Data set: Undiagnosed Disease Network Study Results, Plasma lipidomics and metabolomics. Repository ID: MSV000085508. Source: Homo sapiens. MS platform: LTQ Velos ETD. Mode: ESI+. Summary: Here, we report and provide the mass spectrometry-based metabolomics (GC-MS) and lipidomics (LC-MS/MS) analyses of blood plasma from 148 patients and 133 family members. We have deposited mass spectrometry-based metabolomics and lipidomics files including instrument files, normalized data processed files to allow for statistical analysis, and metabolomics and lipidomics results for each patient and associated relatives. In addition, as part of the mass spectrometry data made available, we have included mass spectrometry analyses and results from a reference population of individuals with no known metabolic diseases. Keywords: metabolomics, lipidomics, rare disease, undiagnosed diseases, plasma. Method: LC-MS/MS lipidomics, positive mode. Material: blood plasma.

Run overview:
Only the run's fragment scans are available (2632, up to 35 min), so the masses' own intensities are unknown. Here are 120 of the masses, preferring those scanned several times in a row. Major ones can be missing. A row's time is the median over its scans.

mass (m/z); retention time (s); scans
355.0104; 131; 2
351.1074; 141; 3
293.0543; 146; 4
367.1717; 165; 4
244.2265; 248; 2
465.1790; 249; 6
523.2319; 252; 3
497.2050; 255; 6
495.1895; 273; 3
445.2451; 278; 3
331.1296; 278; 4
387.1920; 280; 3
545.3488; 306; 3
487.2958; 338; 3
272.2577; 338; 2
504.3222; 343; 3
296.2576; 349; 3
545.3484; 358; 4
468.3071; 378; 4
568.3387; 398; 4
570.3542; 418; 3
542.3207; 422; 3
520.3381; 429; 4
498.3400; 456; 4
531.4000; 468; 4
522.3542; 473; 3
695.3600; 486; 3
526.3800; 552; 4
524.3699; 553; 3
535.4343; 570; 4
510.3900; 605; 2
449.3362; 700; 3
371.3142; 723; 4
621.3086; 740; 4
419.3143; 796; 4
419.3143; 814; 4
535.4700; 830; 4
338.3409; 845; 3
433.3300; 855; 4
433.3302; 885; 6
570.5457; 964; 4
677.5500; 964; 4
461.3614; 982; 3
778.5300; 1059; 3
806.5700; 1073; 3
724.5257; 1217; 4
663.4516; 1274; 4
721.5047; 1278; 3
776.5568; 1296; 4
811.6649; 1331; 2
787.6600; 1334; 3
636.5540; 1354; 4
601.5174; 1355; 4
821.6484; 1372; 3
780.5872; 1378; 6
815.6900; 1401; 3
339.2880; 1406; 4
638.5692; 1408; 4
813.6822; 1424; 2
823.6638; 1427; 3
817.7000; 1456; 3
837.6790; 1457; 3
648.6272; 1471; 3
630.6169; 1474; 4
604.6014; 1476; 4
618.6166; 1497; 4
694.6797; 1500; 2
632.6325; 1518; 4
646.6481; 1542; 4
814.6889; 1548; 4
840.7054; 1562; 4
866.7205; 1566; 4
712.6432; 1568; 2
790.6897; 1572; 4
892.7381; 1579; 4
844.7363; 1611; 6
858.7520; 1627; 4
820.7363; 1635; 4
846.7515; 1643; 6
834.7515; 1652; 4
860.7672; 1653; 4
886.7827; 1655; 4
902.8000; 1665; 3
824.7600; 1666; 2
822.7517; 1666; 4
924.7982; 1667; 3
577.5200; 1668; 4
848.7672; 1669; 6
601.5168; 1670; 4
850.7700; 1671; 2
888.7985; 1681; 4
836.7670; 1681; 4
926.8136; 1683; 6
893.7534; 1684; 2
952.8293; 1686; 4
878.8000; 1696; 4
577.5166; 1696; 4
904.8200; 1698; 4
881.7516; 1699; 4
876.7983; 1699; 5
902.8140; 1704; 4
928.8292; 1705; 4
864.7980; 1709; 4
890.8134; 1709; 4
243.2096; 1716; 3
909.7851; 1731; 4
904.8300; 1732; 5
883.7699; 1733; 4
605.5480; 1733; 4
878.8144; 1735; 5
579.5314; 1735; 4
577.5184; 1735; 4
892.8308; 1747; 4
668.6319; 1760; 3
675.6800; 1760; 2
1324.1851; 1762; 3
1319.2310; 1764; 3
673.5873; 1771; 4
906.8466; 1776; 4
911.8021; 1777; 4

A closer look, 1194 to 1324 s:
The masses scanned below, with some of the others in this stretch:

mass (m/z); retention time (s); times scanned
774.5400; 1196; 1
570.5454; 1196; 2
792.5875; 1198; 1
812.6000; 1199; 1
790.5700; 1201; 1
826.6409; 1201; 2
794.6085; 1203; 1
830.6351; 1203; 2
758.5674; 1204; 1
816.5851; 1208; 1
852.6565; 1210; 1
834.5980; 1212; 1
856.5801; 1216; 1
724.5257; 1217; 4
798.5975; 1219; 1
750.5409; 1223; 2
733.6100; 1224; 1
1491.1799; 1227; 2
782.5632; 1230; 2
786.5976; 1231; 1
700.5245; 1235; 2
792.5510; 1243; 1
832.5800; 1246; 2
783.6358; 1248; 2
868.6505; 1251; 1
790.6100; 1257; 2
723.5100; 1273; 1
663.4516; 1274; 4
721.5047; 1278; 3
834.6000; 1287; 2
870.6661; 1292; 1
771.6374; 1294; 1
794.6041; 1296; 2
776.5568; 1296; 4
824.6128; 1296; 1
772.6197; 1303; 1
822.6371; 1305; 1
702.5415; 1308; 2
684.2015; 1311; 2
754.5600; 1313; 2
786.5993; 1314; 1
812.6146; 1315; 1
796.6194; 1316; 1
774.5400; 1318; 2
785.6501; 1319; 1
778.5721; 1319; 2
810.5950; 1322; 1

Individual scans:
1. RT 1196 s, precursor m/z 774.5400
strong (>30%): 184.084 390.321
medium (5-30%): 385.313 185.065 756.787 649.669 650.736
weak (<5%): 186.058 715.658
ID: Best ion formula, uncertain: C45H77NO7P+. This scan alone may not settle the call.

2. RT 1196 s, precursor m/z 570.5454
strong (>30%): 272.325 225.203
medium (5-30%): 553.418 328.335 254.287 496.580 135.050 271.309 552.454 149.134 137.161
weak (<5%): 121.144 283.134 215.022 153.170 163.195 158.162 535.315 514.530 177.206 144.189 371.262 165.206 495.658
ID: Best ion formula, uncertain: C35H72NO4+. This scan alone may not settle the call.

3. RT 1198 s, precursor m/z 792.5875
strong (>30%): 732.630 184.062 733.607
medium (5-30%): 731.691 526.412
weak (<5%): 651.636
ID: Best ion formula, uncertain: C46H83NO7P+. Much of the strong signal is not assigned to this ion.

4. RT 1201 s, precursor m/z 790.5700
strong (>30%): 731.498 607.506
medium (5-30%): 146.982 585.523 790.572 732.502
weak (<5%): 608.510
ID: C44H82NNaO7P+; most likely C44H82NO7P as [M+Na]+. No structure assigned. Confidence 0.77. Likely class: Glycerophospholipids.
Assigned peaks: 146.982 = C2H5NaO4P+; 585.523 = C39H69O3+; 731.498 = C41H73NaO7P+ loss of C3H9N; 790.572 = C44H82NNaO7P+ (precursor)

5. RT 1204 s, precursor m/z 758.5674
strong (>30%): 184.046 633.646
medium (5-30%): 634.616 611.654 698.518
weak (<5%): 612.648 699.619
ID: Best ion formula, uncertain: C42H81NO8P+. This scan alone may not settle the call.

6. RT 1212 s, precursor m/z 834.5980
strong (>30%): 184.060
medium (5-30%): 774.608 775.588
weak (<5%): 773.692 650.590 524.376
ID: C48H85NO8P+; most likely C48H84NO8P as [M+H]+. No structure assigned. Confidence 0.86. Likely class: Glycerophospholipids. This scan alone may not settle the call.
Assigned peaks: 184.060 = C8H10NO4+; 775.588 = C46H82NO6P+•

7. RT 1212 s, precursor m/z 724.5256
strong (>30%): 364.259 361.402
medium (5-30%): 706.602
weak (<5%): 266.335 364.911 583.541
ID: Best ion formula, uncertain: C41H75NO7P+. Confidence 0.84. Likely class: Glycerophospholipids.
Assigned peaks: 364.259 = C18H39NO4P+

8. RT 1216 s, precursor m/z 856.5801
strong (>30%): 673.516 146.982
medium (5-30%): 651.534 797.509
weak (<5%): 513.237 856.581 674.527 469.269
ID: Elutes with scan 6, and the two masses fit one molecule, C48H84NO8P, as [M+H]+ there and [M+Na]+ here. A weak lead: PC 40:6, C48H84NO8P, [M+Na]+. Confidence 0.61.
Assigned peaks: 146.982 = C2H5NaO4P+; 513.237 = C27H39NaO6P+; 651.534 = C43H71O4+; 797.509 = C45H75NaO8P+ loss of C3H9N; 856.581 = C48H84NNaO8P+ (precursor)

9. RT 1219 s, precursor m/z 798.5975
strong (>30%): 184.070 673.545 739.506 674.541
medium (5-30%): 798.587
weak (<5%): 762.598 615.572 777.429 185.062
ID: Best ion formula, uncertain: C45H85NO8P+.

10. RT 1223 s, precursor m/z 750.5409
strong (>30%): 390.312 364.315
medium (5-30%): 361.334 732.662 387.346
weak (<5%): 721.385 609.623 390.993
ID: Best ion formula, uncertain: C43H77NO7P+. This scan alone may not settle the call. Confidence 0.78.
Assigned peaks: 361.334 = C24H43NO+•; 387.346 = C23H47O4+; 390.312 = C21H45NO3P+

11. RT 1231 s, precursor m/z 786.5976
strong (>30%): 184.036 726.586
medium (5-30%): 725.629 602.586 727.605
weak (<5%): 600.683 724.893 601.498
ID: Best ion formula, uncertain: C44H85NO8P+. Confidence 0.59. Likely class: Glycerophospholipids.
Assigned peaks: 184.036 = C4H11NO5P+; 602.586 = C40H76NO2+

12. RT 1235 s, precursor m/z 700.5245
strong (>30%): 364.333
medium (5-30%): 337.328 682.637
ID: Best ion formula, uncertain: C39H75NO7P+. Confidence 0.85. Likely class: Glycerophospholipids. This scan alone may not settle the call.

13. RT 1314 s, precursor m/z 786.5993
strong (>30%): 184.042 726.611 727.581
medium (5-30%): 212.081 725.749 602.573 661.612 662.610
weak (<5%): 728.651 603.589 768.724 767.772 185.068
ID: Best ion formula, uncertain: C44H85NO8P+. This scan alone may not settle the call.

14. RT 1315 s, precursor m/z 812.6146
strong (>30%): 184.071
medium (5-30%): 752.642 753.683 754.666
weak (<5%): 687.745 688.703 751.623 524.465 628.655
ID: Best ion formula, uncertain: C46H87NO8P+. This scan alone may not settle the call.

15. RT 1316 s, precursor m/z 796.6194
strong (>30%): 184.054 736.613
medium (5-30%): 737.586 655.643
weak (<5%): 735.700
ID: Best ion formula, uncertain: C46H87NO7P+.

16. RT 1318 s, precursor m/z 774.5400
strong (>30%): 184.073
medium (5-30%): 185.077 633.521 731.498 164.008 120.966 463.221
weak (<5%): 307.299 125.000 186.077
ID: Best ion formula, uncertain: C45H77NO7P+. This scan alone may not settle the call. Confidence 0.70.
Assigned peaks: 184.073 = C5H15NO4P+; 307.299 = C21H39O+; 731.498 = C43H72O7P+ loss of C2H5N

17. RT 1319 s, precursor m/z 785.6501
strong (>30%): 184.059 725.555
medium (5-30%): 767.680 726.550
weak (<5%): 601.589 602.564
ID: Composition C45H90N2O6P+; not identified further.

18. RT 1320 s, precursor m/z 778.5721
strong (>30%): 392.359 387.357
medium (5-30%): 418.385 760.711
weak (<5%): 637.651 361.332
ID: Composition C45H81NO7P+; not identified further. This scan alone may not settle the call.

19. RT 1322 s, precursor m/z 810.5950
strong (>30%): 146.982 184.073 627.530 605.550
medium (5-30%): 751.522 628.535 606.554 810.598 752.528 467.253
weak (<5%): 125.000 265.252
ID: Composition C44H86NNaO8P+; not identified further. This scan alone may not settle the call. Confidence 0.92.
Assigned peaks: 146.982 = C2H5NaO4P+; 467.253 = C23H41NaO6P+; 605.550 = C39H73O4+; 627.530 = C39H72NaO4+; 751.522 = C41H77NaO8P+ loss of C3H9N; 810.598 = C44H86NNaO8P+ (precursor)

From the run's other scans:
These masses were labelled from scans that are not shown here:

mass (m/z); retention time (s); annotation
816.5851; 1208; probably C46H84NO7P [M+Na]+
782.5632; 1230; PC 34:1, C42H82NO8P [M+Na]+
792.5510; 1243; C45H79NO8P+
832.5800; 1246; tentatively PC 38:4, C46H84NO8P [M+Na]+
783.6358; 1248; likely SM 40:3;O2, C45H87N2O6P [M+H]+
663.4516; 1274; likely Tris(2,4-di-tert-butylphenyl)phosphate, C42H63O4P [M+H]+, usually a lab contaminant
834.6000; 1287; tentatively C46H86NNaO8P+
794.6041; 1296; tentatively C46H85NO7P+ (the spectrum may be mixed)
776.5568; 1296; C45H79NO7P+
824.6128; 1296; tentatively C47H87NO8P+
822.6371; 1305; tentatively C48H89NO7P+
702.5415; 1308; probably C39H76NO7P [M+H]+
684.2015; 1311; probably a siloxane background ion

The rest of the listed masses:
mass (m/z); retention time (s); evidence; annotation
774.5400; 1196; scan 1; tentatively C45H77NO7P+
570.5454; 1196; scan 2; tentatively C35H72NO4+
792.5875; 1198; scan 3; tentatively C46H83NO7P+ (the spectrum may be mixed)
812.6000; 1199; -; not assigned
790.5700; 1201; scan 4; probably C44H82NO7P [M+Na]+
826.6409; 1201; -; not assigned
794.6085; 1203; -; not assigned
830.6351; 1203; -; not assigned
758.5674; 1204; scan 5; tentatively C42H81NO8P+
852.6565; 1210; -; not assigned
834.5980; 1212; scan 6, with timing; probably [M+H]+ of the molecule that gives 856.5801 (tentatively PC 40:6)
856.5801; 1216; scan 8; tentatively PC 40:6, C48H84NO8P [M+Na]+
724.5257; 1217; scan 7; tentatively C41H75NO7P+
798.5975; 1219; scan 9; tentatively C45H85NO8P+
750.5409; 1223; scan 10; tentatively C43H77NO7P+
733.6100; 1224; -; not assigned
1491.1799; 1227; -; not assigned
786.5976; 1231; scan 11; tentatively C44H85NO8P+
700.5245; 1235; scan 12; tentatively C39H75NO7P+
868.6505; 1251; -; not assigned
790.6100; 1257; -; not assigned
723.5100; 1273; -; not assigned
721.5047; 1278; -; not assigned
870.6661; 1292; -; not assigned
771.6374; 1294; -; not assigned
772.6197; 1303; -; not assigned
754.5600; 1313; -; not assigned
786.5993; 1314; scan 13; tentatively C44H85NO8P+
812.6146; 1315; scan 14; tentatively C46H87NO8P+
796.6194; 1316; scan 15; tentatively C46H87NO7P+
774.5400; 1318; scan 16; tentatively C45H77NO7P+
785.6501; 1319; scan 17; probably C45H90N2O6P+
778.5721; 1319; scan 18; probably C45H81NO7P+
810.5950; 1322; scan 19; probably C44H86NNaO8P+

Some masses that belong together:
- At 1216 s, 2 masses probably come from one molecule, tentatively PC 40:6 (C48H84NO8P): 856.5801 [M+Na]+ and 834.5980 [M+H]+.